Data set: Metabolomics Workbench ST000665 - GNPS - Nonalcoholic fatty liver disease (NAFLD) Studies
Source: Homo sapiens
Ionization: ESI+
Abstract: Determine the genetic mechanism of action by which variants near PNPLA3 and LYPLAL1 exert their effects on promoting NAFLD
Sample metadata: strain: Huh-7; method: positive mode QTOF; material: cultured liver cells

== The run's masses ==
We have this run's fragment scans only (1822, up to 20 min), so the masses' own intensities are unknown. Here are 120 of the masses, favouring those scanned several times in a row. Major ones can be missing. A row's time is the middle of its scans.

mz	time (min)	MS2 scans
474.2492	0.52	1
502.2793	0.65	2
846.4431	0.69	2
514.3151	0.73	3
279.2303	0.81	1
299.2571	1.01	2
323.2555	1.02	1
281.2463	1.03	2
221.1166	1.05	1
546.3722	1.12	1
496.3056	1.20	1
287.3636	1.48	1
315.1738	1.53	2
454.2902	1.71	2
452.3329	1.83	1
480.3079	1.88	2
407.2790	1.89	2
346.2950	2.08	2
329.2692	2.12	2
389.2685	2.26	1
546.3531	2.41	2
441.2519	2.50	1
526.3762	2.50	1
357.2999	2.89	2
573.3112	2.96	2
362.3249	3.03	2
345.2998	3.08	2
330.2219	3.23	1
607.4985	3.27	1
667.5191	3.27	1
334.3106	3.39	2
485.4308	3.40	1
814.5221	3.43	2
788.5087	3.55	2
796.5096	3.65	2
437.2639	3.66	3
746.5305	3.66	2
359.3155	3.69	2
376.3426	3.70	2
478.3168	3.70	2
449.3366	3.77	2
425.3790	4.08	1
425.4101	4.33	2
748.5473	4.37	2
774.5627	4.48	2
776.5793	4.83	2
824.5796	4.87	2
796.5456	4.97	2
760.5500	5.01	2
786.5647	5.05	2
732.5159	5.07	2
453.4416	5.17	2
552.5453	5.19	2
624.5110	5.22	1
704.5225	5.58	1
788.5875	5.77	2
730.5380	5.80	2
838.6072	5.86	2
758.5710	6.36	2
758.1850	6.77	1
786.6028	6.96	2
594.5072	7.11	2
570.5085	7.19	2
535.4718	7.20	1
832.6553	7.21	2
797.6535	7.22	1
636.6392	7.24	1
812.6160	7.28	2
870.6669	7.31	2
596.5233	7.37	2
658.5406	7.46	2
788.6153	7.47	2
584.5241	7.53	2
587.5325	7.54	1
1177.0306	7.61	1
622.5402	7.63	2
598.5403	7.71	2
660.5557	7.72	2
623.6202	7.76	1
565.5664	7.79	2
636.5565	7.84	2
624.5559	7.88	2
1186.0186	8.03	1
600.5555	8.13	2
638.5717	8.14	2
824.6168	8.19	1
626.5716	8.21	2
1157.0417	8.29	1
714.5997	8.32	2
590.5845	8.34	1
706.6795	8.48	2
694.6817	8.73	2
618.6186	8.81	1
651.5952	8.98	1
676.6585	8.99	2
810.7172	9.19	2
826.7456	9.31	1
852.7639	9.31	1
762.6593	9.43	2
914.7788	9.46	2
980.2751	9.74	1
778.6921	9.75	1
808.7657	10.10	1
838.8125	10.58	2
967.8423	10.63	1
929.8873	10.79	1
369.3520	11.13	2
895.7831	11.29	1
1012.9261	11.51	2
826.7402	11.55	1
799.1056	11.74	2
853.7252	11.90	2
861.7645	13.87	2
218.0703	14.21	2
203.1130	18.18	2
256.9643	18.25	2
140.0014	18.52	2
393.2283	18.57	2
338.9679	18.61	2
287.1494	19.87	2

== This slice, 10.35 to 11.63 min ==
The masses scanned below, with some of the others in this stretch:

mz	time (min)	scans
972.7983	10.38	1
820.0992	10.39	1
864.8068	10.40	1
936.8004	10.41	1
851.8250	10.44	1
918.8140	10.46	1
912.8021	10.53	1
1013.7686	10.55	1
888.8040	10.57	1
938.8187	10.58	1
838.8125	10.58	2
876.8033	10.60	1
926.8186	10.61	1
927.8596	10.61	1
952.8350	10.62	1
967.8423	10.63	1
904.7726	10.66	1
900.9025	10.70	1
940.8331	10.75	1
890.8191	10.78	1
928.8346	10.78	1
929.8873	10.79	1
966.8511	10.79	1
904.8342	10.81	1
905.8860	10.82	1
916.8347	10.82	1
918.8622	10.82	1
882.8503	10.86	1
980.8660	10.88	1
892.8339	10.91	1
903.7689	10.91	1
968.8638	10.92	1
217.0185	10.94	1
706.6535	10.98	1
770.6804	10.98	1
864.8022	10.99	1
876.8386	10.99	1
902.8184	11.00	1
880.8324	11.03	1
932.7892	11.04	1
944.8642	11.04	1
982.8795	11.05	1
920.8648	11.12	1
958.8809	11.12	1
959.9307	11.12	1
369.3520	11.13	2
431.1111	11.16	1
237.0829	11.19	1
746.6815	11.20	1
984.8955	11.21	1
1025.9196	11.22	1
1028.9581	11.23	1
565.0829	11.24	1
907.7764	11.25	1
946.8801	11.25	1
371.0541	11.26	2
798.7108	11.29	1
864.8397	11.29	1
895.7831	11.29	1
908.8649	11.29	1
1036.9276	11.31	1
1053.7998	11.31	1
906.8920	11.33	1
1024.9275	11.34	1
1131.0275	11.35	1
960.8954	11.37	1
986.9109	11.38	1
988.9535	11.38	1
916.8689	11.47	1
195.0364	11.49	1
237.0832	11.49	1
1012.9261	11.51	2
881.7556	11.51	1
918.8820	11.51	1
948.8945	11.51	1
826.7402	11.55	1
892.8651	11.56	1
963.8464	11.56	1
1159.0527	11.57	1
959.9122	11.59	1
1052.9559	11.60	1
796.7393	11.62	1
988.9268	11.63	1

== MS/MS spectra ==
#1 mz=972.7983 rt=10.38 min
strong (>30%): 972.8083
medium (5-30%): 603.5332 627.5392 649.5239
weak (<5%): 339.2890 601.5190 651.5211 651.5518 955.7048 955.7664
Ion formula probably C63H106NO6+.
Fragment ions:
m/z 339.2890 C21H39O3+
m/z 601.5190 C39H69O4+
m/z 603.5332 C39H71O4+
m/z 649.5239 C43H69O4+
m/z 651.5211 C42H69NO4+•
m/z 651.5518 C47H71O+
m/z 972.8083 precursor

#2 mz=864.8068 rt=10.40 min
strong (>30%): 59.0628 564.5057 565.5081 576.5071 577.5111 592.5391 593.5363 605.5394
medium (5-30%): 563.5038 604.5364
Ion formula probably C54H106NO6+.
Fragment ions:
m/z 563.5038 C36H67O4+
m/z 577.5111 C36H67NO4+•
m/z 605.5394 C38H71NO4+•

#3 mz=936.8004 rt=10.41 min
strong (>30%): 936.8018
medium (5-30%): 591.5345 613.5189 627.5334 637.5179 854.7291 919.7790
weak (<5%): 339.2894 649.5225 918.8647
Ion formula C60H106NO6+; adduct and structure open.
Fragment ions:
m/z 339.2894 C21H39O3+
m/z 591.5345 C38H71O4+
m/z 613.5189 C40H69O4+
m/z 627.5334 C41H71O4+
m/z 637.5179 C42H69O4+
m/z 649.5225 C43H69O4+
m/z 854.7291 C54H96NO6+ (loss of C6H10)
m/z 919.7790 C60H103O6+ (loss of NH3)
m/z 936.8018 precursor

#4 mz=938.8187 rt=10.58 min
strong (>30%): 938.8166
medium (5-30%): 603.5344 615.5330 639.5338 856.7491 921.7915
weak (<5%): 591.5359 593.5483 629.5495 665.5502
[M+NH4]+ of TG 57:6, C60H104O6 (rule-based lipid annotation).
Fragment ions:
m/z 591.5359 C38H71O4+
m/z 593.5483 C38H73O4+
m/z 603.5344 C39H71O4+
m/z 615.5330 C40H71O4+
m/z 629.5495 C41H73O4+
m/z 639.5338 C42H71O4+
m/z 665.5502 C44H73O4+
m/z 856.7491 C55H100O6+•
m/z 921.7915 C60H105O6+ (loss of NH3)
m/z 938.8166 precursor

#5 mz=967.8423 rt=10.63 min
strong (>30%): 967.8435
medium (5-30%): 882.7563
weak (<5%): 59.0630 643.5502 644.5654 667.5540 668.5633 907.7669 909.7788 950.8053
Ion formula C61H111N2O6+; adduct and structure open. Another ion of the same compound would help confirm this.
Fragment ions:
m/z 644.5654 C41H74NO4+
m/z 668.5633 C43H74NO4+
m/z 882.7563 C56H100NO6+ (loss of C5H11N)
m/z 909.7788 C58H103NO6+•
m/z 967.8435 precursor

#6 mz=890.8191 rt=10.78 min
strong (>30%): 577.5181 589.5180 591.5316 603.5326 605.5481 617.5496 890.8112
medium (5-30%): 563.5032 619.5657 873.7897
Lipid: TG 53:2 (C56H104O6, [M+NH4]+). Sum composition; the individual chains are not resolved.
Fragment ions:
m/z 563.5032 C36H67O4+
m/z 577.5181 C37H69O4+
m/z 589.5180 C38H69O4+
m/z 603.5326 C39H71O4+
m/z 605.5481 C39H73O4+
m/z 617.5496 C40H73O4+
m/z 619.5657 C40H75O4+
m/z 873.7897 C56H105O6+ (loss of NH3)
m/z 890.8112 precursor

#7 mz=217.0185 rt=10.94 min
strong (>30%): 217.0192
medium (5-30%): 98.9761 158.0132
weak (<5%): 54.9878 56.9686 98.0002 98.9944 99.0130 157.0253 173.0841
Probably not a sample metabolite as such: iron adduct ion, FeC10H11NO+.

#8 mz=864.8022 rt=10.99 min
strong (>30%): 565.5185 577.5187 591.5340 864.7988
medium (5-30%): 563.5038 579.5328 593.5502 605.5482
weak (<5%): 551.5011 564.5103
Lipid: TG 51:1 (C54H102O6, [M+NH4]+).
Fragment ions:
m/z 551.5011 C35H67O4+
m/z 563.5038 C36H67O4+
m/z 565.5185 C36H69O4+
m/z 577.5187 C37H69O4+
m/z 579.5328 C37H71O4+
m/z 591.5340 C38H71O4+
m/z 593.5502 C38H73O4+
m/z 605.5482 C39H73O4+
m/z 864.7988 precursor

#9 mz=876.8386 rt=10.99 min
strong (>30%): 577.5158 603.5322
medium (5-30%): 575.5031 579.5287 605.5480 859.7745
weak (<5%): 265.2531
Ion formula C56H110NO5+; adduct and structure open.

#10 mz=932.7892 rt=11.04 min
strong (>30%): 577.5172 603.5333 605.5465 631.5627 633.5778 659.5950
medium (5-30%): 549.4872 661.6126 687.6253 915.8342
Ion formula probably C55H107NNaO8+. Another ion of the same compound would help confirm this.
Fragment ions:
m/z 605.5465 C37H74NaO4+
m/z 631.5627 C39H76NaO4+
m/z 633.5778 C39H78NaO4+
m/z 687.6253 C43H84NaO4+

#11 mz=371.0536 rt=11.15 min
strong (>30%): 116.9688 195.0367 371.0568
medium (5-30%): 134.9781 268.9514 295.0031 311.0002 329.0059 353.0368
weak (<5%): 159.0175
Reads as metal adduct ion.

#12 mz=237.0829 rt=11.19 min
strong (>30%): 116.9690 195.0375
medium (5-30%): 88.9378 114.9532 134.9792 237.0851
Reads as inorganic or metal-containing ion.

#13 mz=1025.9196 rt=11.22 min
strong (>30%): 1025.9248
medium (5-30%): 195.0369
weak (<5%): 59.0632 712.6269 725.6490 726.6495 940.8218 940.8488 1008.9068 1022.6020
Ion formula C65H121N2O6+; adduct and structure open. Another ion of the same compound would help confirm this.

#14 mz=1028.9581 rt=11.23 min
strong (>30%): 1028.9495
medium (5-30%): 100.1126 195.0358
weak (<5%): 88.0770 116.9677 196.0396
Fragments with one fitting formula: 100.1126 C6H14N+, 88.0770 C4H10NO+.

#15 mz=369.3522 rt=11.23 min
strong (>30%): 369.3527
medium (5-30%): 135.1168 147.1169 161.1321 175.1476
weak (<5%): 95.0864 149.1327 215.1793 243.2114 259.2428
Ion formula C27H45+; adduct and structure open.
Fragment ions:
m/z 95.0864 C7H11+
m/z 135.1168 C10H15+
m/z 147.1169 C11H15+
m/z 149.1327 C11H17+
m/z 161.1321 C12H17+
m/z 175.1476 C13H19+
m/z 215.1793 C16H23+
m/z 243.2114 C18H27+
m/z 259.2428 C19H31+
m/z 369.3527 precursor

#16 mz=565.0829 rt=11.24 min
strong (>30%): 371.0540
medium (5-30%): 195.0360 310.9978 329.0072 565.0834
Ranked ion formulas (unconfirmed): C27H22N2O8PS+ 0.11.

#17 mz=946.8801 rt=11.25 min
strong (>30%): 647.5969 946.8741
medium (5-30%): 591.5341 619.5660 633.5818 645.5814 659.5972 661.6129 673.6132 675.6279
triacylglycerol; TG 57:2; C60H112O6; [M+NH4]+. Only the total of carbons and double bonds is known.
Fragment ions:
m/z 591.5341 C38H71O4+
m/z 619.5660 C40H75O4+
m/z 633.5818 C41H77O4+
m/z 645.5814 C42H77O4+
m/z 647.5969 C42H79O4+
m/z 659.5972 C43H79O4+
m/z 661.6129 C43H81O4+
m/z 673.6132 C44H81O4+
m/z 675.6279 C44H83O4+
m/z 946.8741 precursor

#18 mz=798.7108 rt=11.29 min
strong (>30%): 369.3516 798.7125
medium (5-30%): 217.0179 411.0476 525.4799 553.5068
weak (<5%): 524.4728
Likely the lipid CE 28:6 (C55H88O2, [M+NH4]+).
Fragment ions:
m/z 369.3516 C27H45+
m/z 798.7125 precursor

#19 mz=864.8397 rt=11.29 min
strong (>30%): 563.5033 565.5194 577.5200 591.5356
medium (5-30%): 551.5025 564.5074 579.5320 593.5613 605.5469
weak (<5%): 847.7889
Ion formula probably C55H110NO5+.

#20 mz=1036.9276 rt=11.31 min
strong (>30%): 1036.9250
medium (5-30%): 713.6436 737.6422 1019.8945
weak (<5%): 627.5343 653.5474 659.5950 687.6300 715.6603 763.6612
Ion formula probably C67H122NO6+.
Fragment ions:
m/z 627.5343 C41H71O4+
m/z 653.5474 C43H73O4+
m/z 659.5950 C43H79O4+
m/z 687.6300 C45H83O4+
m/z 713.6436 C47H85O4+
m/z 715.6603 C47H87O4+
m/z 737.6422 C49H85O4+
m/z 763.6612 C51H87O4+
m/z 1036.9250 precursor

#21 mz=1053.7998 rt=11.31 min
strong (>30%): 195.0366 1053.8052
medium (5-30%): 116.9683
Ion formula probably C63H110N2O8P+.

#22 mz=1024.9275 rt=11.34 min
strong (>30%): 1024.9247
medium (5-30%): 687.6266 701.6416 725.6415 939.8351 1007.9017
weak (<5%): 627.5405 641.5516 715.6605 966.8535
Ion formula probably C66H122NO6+.
Fragment ions:
m/z 641.5516 C42H73O4+
m/z 687.6266 C45H83O4+
m/z 701.6416 C46H85O4+
m/z 715.6605 C47H87O4+
m/z 725.6415 C48H85O4+
m/z 939.8351 C61H111O6+ (loss of C5H11N)
m/z 966.8535 C62H112NO6+ (loss of C4H10)
m/z 1007.9017 C66H119O6+ (loss of NH3)
m/z 1024.9247 precursor

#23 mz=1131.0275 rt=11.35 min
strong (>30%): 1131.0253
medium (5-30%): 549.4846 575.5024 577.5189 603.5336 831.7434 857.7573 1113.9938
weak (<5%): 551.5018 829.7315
Likely formula C71H132O8 ([M+NH4]+, ion C71H136NO8+).

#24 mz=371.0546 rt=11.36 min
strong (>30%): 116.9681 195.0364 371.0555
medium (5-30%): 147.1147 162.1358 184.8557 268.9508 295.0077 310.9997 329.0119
Reads as metal adduct ion.

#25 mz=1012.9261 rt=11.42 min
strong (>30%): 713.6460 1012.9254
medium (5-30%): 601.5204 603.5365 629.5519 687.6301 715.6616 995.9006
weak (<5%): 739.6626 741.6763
Level 3: TG 62:4 | C65H118O6 | [M+NH4]+.
Fragment ions:
m/z 601.5204 C39H69O4+
m/z 603.5365 C39H71O4+
m/z 629.5519 C41H73O4+
m/z 687.6301 C45H83O4+
m/z 713.6460 C47H85O4+
m/z 715.6616 C47H87O4+
m/z 739.6626 C49H87O4+
m/z 741.6763 C49H89O4+
m/z 995.9006 C65H119O6+ (loss of NH3)
m/z 1012.9254 precursor

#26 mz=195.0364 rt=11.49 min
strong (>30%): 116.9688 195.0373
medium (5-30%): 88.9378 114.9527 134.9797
Reads as inorganic or metal-containing ion.

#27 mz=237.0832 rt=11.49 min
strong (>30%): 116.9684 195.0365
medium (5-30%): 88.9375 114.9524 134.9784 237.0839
Reads as inorganic or metal-containing ion.

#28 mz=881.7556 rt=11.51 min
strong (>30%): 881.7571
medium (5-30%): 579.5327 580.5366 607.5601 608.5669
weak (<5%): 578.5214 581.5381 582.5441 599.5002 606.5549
Ion formula probably C55H102NaO6+. Another ion of the same compound would help confirm this.

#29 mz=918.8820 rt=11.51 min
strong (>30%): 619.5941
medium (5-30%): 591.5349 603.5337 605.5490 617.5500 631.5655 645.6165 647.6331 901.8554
Ion formula probably C59H116NO5+.
Fragment ions:
m/z 591.5349 C38H71O4+
m/z 605.5490 C39H73O4+
m/z 645.6165 C43H81O3+
m/z 647.6331 C43H83O3+
m/z 901.8554 C59H113O5+ (loss of NH3)

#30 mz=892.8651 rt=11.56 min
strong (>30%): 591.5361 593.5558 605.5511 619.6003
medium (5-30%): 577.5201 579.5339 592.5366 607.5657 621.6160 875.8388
Ion formula probably C57H114NO5+. A better scan would help confirm this.

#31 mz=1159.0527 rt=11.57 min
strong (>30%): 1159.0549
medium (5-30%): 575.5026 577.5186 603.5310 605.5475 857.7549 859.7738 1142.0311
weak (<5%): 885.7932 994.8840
Ion formula C73H140NO8+; adduct and structure open.

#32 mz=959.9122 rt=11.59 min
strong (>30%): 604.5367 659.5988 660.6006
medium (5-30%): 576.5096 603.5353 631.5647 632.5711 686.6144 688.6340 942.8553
Ion formula probably C61H119N2O5+. Another ion of the same compound would help confirm this.

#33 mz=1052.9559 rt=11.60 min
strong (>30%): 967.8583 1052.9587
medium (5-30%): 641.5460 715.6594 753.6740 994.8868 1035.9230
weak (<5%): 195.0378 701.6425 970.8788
Ion formula probably C68H126NO6+.
Fragment ions:
m/z 701.6425 C46H85O4+
m/z 715.6594 C47H87O4+
m/z 753.6740 C50H89O4+
m/z 967.8583 C62H113NO6+•
m/z 970.8788 C62H116NO6+ (loss of C6H10)
m/z 994.8868 C64H116NO6+ (loss of C4H10)
m/z 1052.9587 precursor

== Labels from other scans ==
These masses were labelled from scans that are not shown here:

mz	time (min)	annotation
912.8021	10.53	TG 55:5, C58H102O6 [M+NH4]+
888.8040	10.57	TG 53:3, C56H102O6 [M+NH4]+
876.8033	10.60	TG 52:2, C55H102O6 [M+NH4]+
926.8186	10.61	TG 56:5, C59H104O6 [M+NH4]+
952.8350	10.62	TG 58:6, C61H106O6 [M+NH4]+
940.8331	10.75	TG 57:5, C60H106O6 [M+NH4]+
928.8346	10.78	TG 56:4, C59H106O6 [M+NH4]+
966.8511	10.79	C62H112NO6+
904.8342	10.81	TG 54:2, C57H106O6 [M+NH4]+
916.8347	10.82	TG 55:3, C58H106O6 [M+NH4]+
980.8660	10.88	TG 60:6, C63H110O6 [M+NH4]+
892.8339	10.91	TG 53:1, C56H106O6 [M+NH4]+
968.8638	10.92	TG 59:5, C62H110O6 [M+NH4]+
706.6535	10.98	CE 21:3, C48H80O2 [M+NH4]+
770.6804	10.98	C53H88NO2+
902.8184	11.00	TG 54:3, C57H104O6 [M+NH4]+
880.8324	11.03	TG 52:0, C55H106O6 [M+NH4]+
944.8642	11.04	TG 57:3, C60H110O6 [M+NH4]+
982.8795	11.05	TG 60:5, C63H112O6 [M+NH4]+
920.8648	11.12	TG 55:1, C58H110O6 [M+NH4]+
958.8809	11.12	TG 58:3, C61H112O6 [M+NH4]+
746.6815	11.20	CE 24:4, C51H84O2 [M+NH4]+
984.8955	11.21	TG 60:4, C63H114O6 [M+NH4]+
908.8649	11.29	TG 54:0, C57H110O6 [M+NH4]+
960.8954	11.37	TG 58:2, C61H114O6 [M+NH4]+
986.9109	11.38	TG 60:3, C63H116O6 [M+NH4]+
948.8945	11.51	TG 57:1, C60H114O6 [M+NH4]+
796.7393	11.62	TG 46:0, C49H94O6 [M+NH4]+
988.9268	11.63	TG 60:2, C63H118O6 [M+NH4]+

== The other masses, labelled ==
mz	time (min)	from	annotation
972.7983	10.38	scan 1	tentatively C63H106NO6+
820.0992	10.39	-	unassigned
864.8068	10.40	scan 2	tentatively C54H106NO6+
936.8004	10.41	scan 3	C60H106NO6+
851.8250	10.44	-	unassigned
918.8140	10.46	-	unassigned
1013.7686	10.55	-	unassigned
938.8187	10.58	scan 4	TG 57:6, C60H104O6 [M+NH4]+
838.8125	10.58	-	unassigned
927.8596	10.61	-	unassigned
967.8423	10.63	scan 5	probably C61H111N2O6+
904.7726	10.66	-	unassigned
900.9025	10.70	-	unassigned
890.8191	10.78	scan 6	TG 53:2, C56H104O6 [M+NH4]+
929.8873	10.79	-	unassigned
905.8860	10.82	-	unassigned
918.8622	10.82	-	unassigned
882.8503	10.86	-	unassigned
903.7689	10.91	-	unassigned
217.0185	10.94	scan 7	probably an iron adduct ion
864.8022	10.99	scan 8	TG 51:1, C54H102O6 [M+NH4]+
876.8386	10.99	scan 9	probably C56H110NO5+
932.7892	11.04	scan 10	tentatively C55H107NNaO8+
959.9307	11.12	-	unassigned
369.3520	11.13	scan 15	C27H45+
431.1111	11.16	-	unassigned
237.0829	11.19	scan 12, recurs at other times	probably an inorganic or metal-containing ion (perhaps background, or a peak's tail)
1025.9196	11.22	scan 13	probably C65H121N2O6+
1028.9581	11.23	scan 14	unassigned
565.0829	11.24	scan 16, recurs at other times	unassigned (perhaps background, or a peak's tail)
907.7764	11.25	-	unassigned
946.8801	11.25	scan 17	TG 57:2, C60H112O6 [M+NH4]+
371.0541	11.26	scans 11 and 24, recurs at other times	probably a metal adduct ion (perhaps background, or a peak's tail)
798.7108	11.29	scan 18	likely CE 28:6, C55H88O2 [M+NH4]+
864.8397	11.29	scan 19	tentatively C55H110NO5+
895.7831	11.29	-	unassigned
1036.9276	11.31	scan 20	tentatively C67H122NO6+
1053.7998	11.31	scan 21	tentatively C63H110N2O8P+
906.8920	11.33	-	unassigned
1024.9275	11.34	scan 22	tentatively C66H122NO6+
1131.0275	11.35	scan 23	probably C71H132O8 [M+NH4]+
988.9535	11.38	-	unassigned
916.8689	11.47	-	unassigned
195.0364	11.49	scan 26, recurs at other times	probably an inorganic or metal-containing ion (perhaps background, or a peak's tail)
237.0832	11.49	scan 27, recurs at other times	probably an inorganic or metal-containing ion (perhaps background, or a peak's tail)
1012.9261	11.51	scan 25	TG 62:4, C65H118O6 [M+NH4]+
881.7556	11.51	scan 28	tentatively C55H102NaO6+
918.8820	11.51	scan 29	tentatively C59H116NO5+
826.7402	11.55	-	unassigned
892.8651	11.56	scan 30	tentatively C57H114NO5+
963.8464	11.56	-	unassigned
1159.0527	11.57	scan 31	probably C73H140NO8+
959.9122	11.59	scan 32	tentatively C61H119N2O5+
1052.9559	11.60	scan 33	tentatively C68H126NO6+